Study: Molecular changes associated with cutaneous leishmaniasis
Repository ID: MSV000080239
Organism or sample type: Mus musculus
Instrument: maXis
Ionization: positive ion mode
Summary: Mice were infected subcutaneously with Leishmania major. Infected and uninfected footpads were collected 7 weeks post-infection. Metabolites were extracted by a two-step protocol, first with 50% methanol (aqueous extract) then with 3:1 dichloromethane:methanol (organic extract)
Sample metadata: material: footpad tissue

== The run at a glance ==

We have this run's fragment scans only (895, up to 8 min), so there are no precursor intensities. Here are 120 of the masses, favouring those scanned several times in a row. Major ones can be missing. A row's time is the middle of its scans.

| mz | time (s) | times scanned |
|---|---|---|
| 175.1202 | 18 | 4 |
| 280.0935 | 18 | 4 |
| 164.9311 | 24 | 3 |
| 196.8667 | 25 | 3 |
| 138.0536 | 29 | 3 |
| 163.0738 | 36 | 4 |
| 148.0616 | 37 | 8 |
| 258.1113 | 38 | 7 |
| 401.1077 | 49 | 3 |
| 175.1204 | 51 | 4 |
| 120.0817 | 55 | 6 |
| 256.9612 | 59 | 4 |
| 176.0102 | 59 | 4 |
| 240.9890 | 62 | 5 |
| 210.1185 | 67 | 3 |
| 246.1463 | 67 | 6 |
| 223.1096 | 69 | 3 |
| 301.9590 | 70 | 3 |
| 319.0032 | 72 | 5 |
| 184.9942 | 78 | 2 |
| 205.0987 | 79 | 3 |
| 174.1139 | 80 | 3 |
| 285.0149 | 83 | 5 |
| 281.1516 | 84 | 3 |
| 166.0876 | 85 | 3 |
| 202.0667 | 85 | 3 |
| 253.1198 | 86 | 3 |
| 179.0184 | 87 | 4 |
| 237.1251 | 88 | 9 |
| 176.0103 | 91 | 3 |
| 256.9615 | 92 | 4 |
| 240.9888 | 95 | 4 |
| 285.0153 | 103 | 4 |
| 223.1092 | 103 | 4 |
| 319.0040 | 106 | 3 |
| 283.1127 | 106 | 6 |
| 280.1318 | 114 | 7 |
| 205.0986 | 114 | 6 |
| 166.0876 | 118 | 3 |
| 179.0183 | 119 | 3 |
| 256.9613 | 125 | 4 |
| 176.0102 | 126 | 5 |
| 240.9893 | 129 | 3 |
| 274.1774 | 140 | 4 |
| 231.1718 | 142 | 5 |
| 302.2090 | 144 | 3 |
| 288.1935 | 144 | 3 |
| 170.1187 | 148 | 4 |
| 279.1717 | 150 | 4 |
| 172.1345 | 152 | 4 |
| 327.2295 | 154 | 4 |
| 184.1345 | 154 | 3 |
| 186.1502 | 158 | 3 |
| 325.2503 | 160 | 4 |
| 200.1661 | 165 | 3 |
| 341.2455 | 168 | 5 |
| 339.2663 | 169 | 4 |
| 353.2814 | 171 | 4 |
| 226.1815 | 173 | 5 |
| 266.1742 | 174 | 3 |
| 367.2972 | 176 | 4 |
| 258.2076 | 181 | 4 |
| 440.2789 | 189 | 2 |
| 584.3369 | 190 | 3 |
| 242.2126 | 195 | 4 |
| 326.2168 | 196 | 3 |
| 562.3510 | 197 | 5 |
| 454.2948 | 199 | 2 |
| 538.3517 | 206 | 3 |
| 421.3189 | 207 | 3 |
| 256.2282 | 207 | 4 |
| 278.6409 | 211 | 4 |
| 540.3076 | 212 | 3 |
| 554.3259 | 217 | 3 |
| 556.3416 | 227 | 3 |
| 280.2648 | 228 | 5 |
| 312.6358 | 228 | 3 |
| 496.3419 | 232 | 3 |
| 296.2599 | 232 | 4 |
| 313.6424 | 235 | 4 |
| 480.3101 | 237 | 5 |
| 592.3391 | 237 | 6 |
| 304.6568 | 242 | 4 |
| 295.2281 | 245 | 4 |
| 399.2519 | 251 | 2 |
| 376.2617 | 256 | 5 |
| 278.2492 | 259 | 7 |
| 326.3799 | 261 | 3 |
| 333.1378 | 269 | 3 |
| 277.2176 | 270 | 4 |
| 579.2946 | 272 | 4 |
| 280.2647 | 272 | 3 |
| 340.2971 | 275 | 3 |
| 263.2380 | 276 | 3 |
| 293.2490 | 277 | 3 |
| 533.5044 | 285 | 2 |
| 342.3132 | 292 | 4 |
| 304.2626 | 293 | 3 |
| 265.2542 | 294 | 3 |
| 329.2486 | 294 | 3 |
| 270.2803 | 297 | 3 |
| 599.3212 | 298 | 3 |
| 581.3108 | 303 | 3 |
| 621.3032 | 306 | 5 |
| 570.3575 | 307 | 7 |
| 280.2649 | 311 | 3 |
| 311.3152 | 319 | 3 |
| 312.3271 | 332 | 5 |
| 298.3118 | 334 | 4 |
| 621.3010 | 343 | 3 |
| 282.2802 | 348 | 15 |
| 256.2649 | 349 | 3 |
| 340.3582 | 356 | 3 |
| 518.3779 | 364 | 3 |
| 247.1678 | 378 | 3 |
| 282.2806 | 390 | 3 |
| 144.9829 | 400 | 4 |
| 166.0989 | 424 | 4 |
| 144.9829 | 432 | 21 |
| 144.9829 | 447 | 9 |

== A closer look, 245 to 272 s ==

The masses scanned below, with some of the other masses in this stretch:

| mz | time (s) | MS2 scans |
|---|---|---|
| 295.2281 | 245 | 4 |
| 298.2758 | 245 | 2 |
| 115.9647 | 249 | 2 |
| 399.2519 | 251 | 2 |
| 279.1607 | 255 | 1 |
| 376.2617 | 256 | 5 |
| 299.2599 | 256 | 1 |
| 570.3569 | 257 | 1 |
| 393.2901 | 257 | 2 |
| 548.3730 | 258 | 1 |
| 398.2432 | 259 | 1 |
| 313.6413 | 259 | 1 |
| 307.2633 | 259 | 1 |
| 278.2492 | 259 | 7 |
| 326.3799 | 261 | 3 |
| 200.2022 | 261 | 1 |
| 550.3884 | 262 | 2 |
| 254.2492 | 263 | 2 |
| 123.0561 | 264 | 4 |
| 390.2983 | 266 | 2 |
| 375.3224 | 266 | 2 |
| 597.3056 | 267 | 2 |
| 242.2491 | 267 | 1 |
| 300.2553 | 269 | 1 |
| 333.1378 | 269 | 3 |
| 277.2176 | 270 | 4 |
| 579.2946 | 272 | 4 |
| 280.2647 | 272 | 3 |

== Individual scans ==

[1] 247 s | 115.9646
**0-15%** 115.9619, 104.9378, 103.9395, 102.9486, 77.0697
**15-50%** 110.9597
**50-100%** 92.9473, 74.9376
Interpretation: Reads as inorganic or metal-containing ion.

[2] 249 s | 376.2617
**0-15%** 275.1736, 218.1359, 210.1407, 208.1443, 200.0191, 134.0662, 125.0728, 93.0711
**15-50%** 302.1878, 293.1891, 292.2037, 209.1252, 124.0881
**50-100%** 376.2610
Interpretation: Best ion formula, uncertain: C21H34N3O3+. A better scan would help confirm this.
Ranked candidates for C21H33N3O3 [M+H]+:
- CC(C)(C)C(=O)Nc1cc(NC(=O)C(C)(C)C)cc(NC(=O)C(C)(C)C)c1, p=0.25
- something else, p=0.75
Fragment ions:
- 93.0711 C7H9+
- 124.0881 C6H10N3+
- 125.0728 C6H9N2O+
- 208.1443 C11H18N3O+
- 275.1736 C16H23N2O2+
- 302.1878 C17H24N3O2+
- 376.2610 C21H34N3O3+ precursor

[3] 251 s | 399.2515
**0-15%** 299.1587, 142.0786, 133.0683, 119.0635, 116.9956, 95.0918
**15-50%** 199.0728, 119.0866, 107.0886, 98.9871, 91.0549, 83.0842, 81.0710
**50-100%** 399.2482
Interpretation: Composition C18H40O7P+; not identified further. Class: Organic phosphoric acids and derivatives. A better scan would help confirm this.
Fragment ions:
- 81.0710 C6H9+
- 83.0842 C6H11+
- 91.0549 C7H7+
- 119.0866 C9H11+
- 199.0728 C6H16O5P+
- 399.2482 C18H40O7P+ precursor

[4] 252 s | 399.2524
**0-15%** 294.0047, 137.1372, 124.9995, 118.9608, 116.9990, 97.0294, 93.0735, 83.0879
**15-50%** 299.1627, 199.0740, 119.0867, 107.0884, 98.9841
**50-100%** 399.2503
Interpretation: [M+H]+ of C18H39O7P; best candidate, uncertain: Tri(butoxyethyl)phosphate, CCCCOCCOP(=O)(OCCOCCCC)OCCOCCCC.

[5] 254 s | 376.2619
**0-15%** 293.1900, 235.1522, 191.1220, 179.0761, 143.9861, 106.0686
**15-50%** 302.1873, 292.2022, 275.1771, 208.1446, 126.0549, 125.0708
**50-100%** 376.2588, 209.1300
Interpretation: Best ion formula, uncertain: C21H34N3O3+.
Ranked candidates for C21H33N3O3 [M+H]+:
- CC(C)(C)C(=O)Nc1cc(NC(=O)C(C)(C)C)cc(NC(=O)C(C)(C)C)c1, p=0.38
- something else, p=0.62
Fragment ions:
- 125.0708 C6H9N2O+
- 126.0549 C6H8NO2+
- 208.1446 C11H18N3O+
- 209.1300 C11H17N2O2+
- 275.1771 C16H23N2O2+
- 292.2022 C16H26N3O2+
- 302.1873 C17H24N3O2+
- 376.2588 C21H34N3O3+ precursor

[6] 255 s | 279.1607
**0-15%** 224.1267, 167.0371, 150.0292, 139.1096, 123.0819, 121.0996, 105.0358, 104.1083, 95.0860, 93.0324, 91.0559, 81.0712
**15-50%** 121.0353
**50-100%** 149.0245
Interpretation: C16H23O4+; most likely C16H22O4 as [M+H]+. No structure assigned.
Ranked candidates for C16H22O4 [M+H]+:
- Dibutyl phthalate, CCCCOC(=O)c1ccccc1C(=O)OCCCC, p=0.07
- Diisobutyl phthalate, CC(C)COC(=O)c1ccccc1C(=O)OCC(C)C, p=0.05
- something else, p=0.88
Fragment ions:
- 81.0712 C6H9+
- 91.0559 C7H7+
- 95.0860 C7H11+
- 123.0819 C8H11O+
- 149.0245 C8H5O3+

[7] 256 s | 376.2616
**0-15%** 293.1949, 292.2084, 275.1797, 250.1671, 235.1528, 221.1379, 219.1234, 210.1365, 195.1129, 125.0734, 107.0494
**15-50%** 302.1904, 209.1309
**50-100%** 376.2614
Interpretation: Best ion formula, uncertain: C21H34N3O3+. A better scan would help confirm this.
Ranked candidates for C21H33N3O3 [M+H]+:
- CC(C)(C)C(=O)Nc1cc(NC(=O)C(C)(C)C)cc(NC(=O)C(C)(C)C)c1, p=0.27
- something else, p=0.73
Fragment ions:
- 107.0494 C7H7O+
- 195.1129 C10H15N2O2+
- 209.1309 C11H17N2O2+
- 302.1904 C17H24N3O2+
- 376.2614 C21H34N3O3+ precursor

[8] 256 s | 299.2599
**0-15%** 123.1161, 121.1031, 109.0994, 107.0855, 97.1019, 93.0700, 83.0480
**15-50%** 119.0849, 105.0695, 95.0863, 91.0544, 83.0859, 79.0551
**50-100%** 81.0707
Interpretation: Best ion formula, uncertain: C18H35O3+.
Fragment ions:
- 79.0551 C6H7+
- 81.0707 C6H9+
- 83.0480 C5H7O+
- 83.0859 C6H11+
- 91.0544 C7H7+
- 93.0700 C7H9+
- 95.0863 C7H11+
- 97.1019 C7H13+
- 105.0695 C8H9+
- 107.0855 C8H11+
- 119.0849 C9H11+
- 121.1031 C9H13+
- 123.1161 C9H15+

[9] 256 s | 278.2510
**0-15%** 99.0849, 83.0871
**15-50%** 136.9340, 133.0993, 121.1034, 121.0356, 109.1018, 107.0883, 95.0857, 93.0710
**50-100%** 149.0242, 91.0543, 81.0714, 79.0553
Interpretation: Composition C18H32NO+; not identified further. A better scan would help confirm this.
Fragment ions:
- 79.0553 C6H7+
- 81.0714 C6H9+
- 83.0871 C6H11+
- 91.0543 C7H7+
- 93.0710 C7H9+
- 95.0857 C7H11+
- 109.1018 C8H13+

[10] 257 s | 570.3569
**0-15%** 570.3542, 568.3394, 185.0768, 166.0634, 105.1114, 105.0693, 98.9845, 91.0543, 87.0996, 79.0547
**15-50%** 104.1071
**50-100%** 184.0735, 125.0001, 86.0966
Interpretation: [M+H]+ of LPC 22:5, C30H52NO7P (rule-based lipid annotation).
Fragment ions:
- 86.0966 C5H12N+
- 98.9845 H4O4P+
- 104.1071 C5H14NO+
- 125.0001 C2H6O4P+
- 166.0634 C5H13NO3P+
- 184.0735 C5H15NO4P+
- 570.3542 C30H53NO7P+ precursor

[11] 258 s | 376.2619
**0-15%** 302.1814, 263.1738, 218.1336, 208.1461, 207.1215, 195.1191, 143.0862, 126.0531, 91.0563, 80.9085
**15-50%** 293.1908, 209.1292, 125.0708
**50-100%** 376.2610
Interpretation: Best ion formula, uncertain: C21H34N3O3+. A better scan would help confirm this.
Ranked candidates for C21H33N3O3 [M+H]+:
- CC(C)(C)C(=O)Nc1cc(NC(=O)C(C)(C)C)cc(NC(=O)C(C)(C)C)c1, p=0.27
- something else, p=0.73
Fragment ions:
- 125.0708 C6H9N2O+
- 143.0862 C11H11+
- 195.1191 C15H15+
- 209.1292 C11H17N2O2+
- 263.1738 C15H23N2O2+
- 376.2610 C21H34N3O3+ precursor

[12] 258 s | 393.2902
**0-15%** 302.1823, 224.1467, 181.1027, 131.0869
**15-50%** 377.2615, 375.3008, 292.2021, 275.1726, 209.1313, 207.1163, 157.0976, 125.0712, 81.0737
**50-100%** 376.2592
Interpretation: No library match. No confident formula.

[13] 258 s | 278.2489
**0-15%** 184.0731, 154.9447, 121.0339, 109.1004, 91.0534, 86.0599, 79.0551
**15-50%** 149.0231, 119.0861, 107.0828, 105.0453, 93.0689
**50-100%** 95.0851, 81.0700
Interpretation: Composition C18H32NO+; not identified further. A better scan would help confirm this.
Fragment ions:
- 79.0551 C6H7+
- 81.0700 C6H9+
- 86.0599 C4H8NO+
- 91.0534 C7H7+
- 93.0689 C7H9+
- 95.0851 C7H11+
- 109.1004 C8H13+
- 119.0861 C9H11+

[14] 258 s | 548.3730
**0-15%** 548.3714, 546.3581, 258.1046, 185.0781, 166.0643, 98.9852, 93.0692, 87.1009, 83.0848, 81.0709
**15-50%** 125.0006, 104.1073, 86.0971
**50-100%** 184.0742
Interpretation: [M+H]+ of LPC 20:2, C28H54NO7P (rule-based lipid annotation). Double-bond position and branching are not determined.
Fragment ions:
- 86.0971 C5H12N+
- 98.9852 H4O4P+
- 104.1073 C5H14NO+
- 125.0006 C2H6O4P+
- 548.3714 C28H55NO7P+ precursor

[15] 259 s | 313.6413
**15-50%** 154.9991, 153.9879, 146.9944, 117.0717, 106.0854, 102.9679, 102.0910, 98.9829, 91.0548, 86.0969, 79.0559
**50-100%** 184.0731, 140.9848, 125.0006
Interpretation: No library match. No confident formula. Low-mass fragments fit 106.0854 C4H12NO2+, 86.0969 C5H12N+, 79.0559 C6H7+.

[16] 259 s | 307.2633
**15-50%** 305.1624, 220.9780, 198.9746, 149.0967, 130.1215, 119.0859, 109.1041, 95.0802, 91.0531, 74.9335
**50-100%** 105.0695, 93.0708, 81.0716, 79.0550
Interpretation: Composition C20H35O2+; not identified further.
Fragment ions:
- 79.0550 C6H7+
- 81.0716 C6H9+
- 91.0531 C7H7+
- 93.0708 C7H9+
- 105.0695 C8H9+
- 119.0859 C9H11+
- 149.0967 C10H13O+

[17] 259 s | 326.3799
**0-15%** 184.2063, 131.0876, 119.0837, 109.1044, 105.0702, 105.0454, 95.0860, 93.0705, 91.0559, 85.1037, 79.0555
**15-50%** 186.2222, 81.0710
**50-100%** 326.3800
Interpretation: Tentatively Didecyl-dimethylammonium, CCCCCCCCCC[N+](C)(C)CCCCCCCCCC or a related isomer (C22H48N, [M]+).

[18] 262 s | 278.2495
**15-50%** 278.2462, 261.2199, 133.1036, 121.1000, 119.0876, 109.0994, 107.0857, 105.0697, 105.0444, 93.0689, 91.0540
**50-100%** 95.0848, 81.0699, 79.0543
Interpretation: C18H32NO+; most likely C18H31NO as [M+H]+. No structure assigned.
Fragment ions:
- 79.0543 C6H7+
- 81.0699 C6H9+
- 91.0540 C7H7+
- 93.0689 C7H9+
- 95.0848 C7H11+
- 105.0697 C8H9+
- 107.0857 C8H11+
- 119.0876 C9H11+
- 121.1000 C9H13+
- 261.2199 C18H29O+
- 278.2462 C18H32NO+ precursor

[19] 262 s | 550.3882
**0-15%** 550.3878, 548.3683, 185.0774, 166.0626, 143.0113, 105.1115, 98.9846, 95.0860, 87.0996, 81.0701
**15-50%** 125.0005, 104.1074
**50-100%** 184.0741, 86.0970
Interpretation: LPC 20:1, C28H56NO7P, [M+H]+; lysophosphatidylcholine by its class-specific fragments. Double-bond position and branching are not determined.
Fragment ions:
- 86.0970 C5H12N+
- 98.9846 H4O4P+
- 104.1074 C5H14NO+
- 125.0005 C2H6O4P+
- 550.3878 C28H57NO7P+ precursor

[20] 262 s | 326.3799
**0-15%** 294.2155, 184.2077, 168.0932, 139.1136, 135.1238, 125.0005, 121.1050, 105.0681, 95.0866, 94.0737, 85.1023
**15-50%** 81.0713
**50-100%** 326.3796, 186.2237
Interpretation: Tentatively Didecyl-dimethylammonium, CCCCCCCCCC[N+](C)(C)CCCCCCCCCC or a related isomer (C22H48N, [M]+). Class: Organonitrogen compounds.
Fragment ions:
- 85.1023 C6H13+
- 184.2077 C12H26N+
- 186.2237 C12H28N+
- 326.3796 C22H48N+ precursor

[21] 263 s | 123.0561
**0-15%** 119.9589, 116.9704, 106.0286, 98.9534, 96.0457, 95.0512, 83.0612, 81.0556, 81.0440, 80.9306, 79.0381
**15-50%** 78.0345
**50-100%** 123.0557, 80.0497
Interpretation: [M+H]+ of C6H6N2O, probably Nicotinamide, NC(=O)c1cccnc1.
Ranked candidates for C6H6N2O [M+H]+:
- Nicotinamide, NC(=O)c1cccnc1, p=0.90
- something else, p=0.10
Fragment ions:
- 78.0345 C5H4N+
- 80.0497 C5H6N+
- 96.0457 C5H6NO+
- 106.0286 C6H4NO+
- 123.0557 C6H7N2O+ precursor

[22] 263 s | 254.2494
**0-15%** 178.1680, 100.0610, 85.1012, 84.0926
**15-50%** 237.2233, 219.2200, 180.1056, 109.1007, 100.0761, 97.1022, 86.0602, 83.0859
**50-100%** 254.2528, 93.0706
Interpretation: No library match. Ranked ion formulas (unconfirmed): C16H32NO+, score 0.81. Assuming C16H32NO+: assigned product ions: 237.2233 C16H29O+, 109.1007 C8H13+, 100.0761 C5H10NO+, 97.1022 C7H13+, 93.0706 C7H9+, 86.0602 C4H8NO+, 85.1012 C6H13+, 83.0859 C6H11+. Neutral losses: NH3 to 237.2233.

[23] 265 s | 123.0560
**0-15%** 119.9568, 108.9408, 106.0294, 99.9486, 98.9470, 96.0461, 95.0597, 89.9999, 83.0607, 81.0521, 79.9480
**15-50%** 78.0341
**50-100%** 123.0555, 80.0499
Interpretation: [M+H]+ of C6H6N2O, probably Nicotinamide, NC(=O)c1cccnc1. Class: Pyridines and derivatives.
Ranked candidates for C6H6N2O [M+H]+:
- Nicotinamide, NC(=O)c1cccnc1, p=0.90
- something else, p=0.10
Fragment ions:
- 78.0341 C5H4N+
- 80.0499 C5H6N+
- 96.0461 C5H6NO+
- 106.0294 C6H4NO+
- 123.0555 C6H7N2O+ precursor

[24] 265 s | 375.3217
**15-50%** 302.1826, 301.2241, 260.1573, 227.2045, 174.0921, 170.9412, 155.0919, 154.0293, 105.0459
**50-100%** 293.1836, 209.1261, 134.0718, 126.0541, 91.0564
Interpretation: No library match. No confident formula.

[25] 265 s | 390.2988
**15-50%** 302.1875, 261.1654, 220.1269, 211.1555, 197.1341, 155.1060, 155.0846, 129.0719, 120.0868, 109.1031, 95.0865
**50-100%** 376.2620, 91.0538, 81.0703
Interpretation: Best ion formula, uncertain: C24H40NO3+. A better scan would help confirm this.
Fragment ions:
- 81.0703 C6H9+
- 91.0538 C7H7+
- 95.0865 C7H11+
- 109.1031 C8H13+
- 129.0719 C10H9+
- 155.0846 C12H11+
- 155.1060 C9H15O2+
- 197.1341 C15H17+

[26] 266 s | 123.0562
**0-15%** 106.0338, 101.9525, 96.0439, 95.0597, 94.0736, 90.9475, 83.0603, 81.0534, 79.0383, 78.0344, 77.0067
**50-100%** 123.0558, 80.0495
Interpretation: [M+H]+ of C6H6N2O, probably Nicotinamide, NC(=O)c1cccnc1. Class: Pyridines and derivatives.
Ranked candidates for C6H6N2O [M+H]+:
- Nicotinamide, NC(=O)c1cccnc1, p=0.90
- something else, p=0.10
Fragment ions:
- 78.0344 C5H4N+
- 80.0495 C5H6N+
- 96.0439 C5H6NO+
- 123.0558 C6H7N2O+ precursor

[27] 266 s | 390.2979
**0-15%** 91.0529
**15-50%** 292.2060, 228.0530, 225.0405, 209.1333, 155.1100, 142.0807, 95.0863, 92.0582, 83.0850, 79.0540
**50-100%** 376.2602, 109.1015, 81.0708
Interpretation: Best ion formula, uncertain: C24H40NO3+. A better scan would help confirm this.
Fragment ions:
- 79.0540 C6H7+
- 81.0708 C6H9+
- 83.0850 C6H11+
- 91.0529 C7H7+
- 95.0863 C7H11+
- 109.1015 C8H13+
- 209.1333 C16H17+
- 292.2060 C21H26N+

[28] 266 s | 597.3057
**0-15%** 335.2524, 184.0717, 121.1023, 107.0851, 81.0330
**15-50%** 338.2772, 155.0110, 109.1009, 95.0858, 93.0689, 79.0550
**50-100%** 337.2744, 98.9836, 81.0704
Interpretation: Tentatively the lipid LPI 18:2 (C27H49O12P, [M+H]+).
Fragment ions:
- 79.0550 C6H7+
- 81.0330 C5H5O+
- 81.0704 C6H9+
- 93.0689 C7H9+
- 95.0858 C7H11+
- 98.9836 H4O4P+
- 107.0851 C8H11+
- 109.1009 C8H13+
- 121.1023 C9H13+
- 155.0110 C3H8O5P+
- 337.2744 C21H37O3+

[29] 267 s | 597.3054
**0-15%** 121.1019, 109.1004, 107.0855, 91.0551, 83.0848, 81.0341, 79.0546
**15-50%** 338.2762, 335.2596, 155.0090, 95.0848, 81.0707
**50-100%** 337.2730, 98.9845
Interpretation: Tentatively the lipid LPI 18:2 (C27H49O12P, [M+H]+).
Fragment ions:
- 79.0546 C6H7+
- 81.0341 C5H5O+
- 81.0707 C6H9+
- 83.0848 C6H11+
- 91.0551 C7H7+
- 95.0848 C7H11+
- 98.9845 H4O4P+
- 107.0855 C8H11+
- 109.1004 C8H13+
- 121.1019 C9H13+
- 155.0090 C3H8O5P+
- 335.2596 C21H35O3+
- 337.2730 C21H37O3+

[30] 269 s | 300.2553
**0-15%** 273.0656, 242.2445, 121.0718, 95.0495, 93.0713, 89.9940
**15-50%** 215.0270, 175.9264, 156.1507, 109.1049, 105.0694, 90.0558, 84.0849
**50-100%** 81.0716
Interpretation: Best ion formula, uncertain: C17H34NO3+.
Fragment ions:
- 81.0716 C6H9+
- 90.0558 C3H8NO2+
- 93.0713 C7H9+
- 95.0495 C6H7O+
- 105.0694 C8H9+

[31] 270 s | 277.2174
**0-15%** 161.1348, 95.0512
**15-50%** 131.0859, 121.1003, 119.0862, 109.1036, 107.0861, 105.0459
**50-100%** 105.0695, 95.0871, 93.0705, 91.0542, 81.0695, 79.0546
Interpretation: Composition C18H29O2+; not identified further.
Fragment ions:
- 79.0546 C6H7+
- 81.0695 C6H9+
- 91.0542 C7H7+
- 93.0705 C7H9+
- 95.0512 C6H7O+
- 95.0871 C7H11+
- 105.0695 C8H9+
- 107.0861 C8H11+
- 119.0862 C9H11+
- 121.1003 C9H13+
- 131.0859 C10H11+

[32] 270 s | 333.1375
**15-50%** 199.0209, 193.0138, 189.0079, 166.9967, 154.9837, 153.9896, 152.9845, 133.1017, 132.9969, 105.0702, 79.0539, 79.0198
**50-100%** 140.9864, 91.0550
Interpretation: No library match. No confident formula.

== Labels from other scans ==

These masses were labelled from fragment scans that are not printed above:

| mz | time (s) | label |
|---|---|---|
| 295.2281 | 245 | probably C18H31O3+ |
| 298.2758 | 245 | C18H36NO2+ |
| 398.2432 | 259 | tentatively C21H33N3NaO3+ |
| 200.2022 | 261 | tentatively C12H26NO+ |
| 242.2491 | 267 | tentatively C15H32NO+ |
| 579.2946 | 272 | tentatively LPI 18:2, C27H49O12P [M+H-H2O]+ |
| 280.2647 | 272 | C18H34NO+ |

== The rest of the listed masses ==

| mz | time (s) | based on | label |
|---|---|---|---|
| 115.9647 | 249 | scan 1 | probably an inorganic or metal-containing ion |
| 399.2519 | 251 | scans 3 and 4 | tentatively Tri(butoxyethyl)phosphate, C18H39O7P [M+H]+, usually a lab contaminant |
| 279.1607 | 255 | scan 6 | probably C16H22O4 [M+H]+ |
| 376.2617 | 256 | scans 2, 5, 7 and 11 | tentatively C21H34N3O3+ |
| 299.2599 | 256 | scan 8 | tentatively C18H35O3+ |
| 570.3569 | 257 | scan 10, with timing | LPC 22:5, C30H52NO7P [M+H]+, though it may just be [M+Na]+ of the molecule that gives 548.3730 (LPC 20:2) |
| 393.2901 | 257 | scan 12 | no label |
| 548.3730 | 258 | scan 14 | LPC 20:2, C28H54NO7P [M+H]+ |
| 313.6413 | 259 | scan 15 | no label |
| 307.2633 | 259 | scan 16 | C20H35O2+ |
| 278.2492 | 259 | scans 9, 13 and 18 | probably C18H31NO [M+H]+ |
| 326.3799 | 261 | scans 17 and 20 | tentatively Didecyl-dimethylammonium or an isomer, C22H48N [M]+, usually a lab contaminant |
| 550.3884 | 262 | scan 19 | LPC 20:1, C28H56NO7P [M+H]+ |
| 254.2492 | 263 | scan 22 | no label |
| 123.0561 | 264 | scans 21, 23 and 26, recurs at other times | likely Nicotinamide, C6H6N2O [M+H]+ (perhaps background, or a peak's tail) |
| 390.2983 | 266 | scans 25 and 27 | tentatively C24H40NO3+ |
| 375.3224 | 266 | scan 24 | no label |
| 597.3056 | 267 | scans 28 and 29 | tentatively LPI 18:2, C27H49O12P [M+H]+ |
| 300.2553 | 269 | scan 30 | tentatively C17H34NO3+ |
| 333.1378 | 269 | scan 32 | no label |
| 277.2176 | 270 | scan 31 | C18H29O2+ |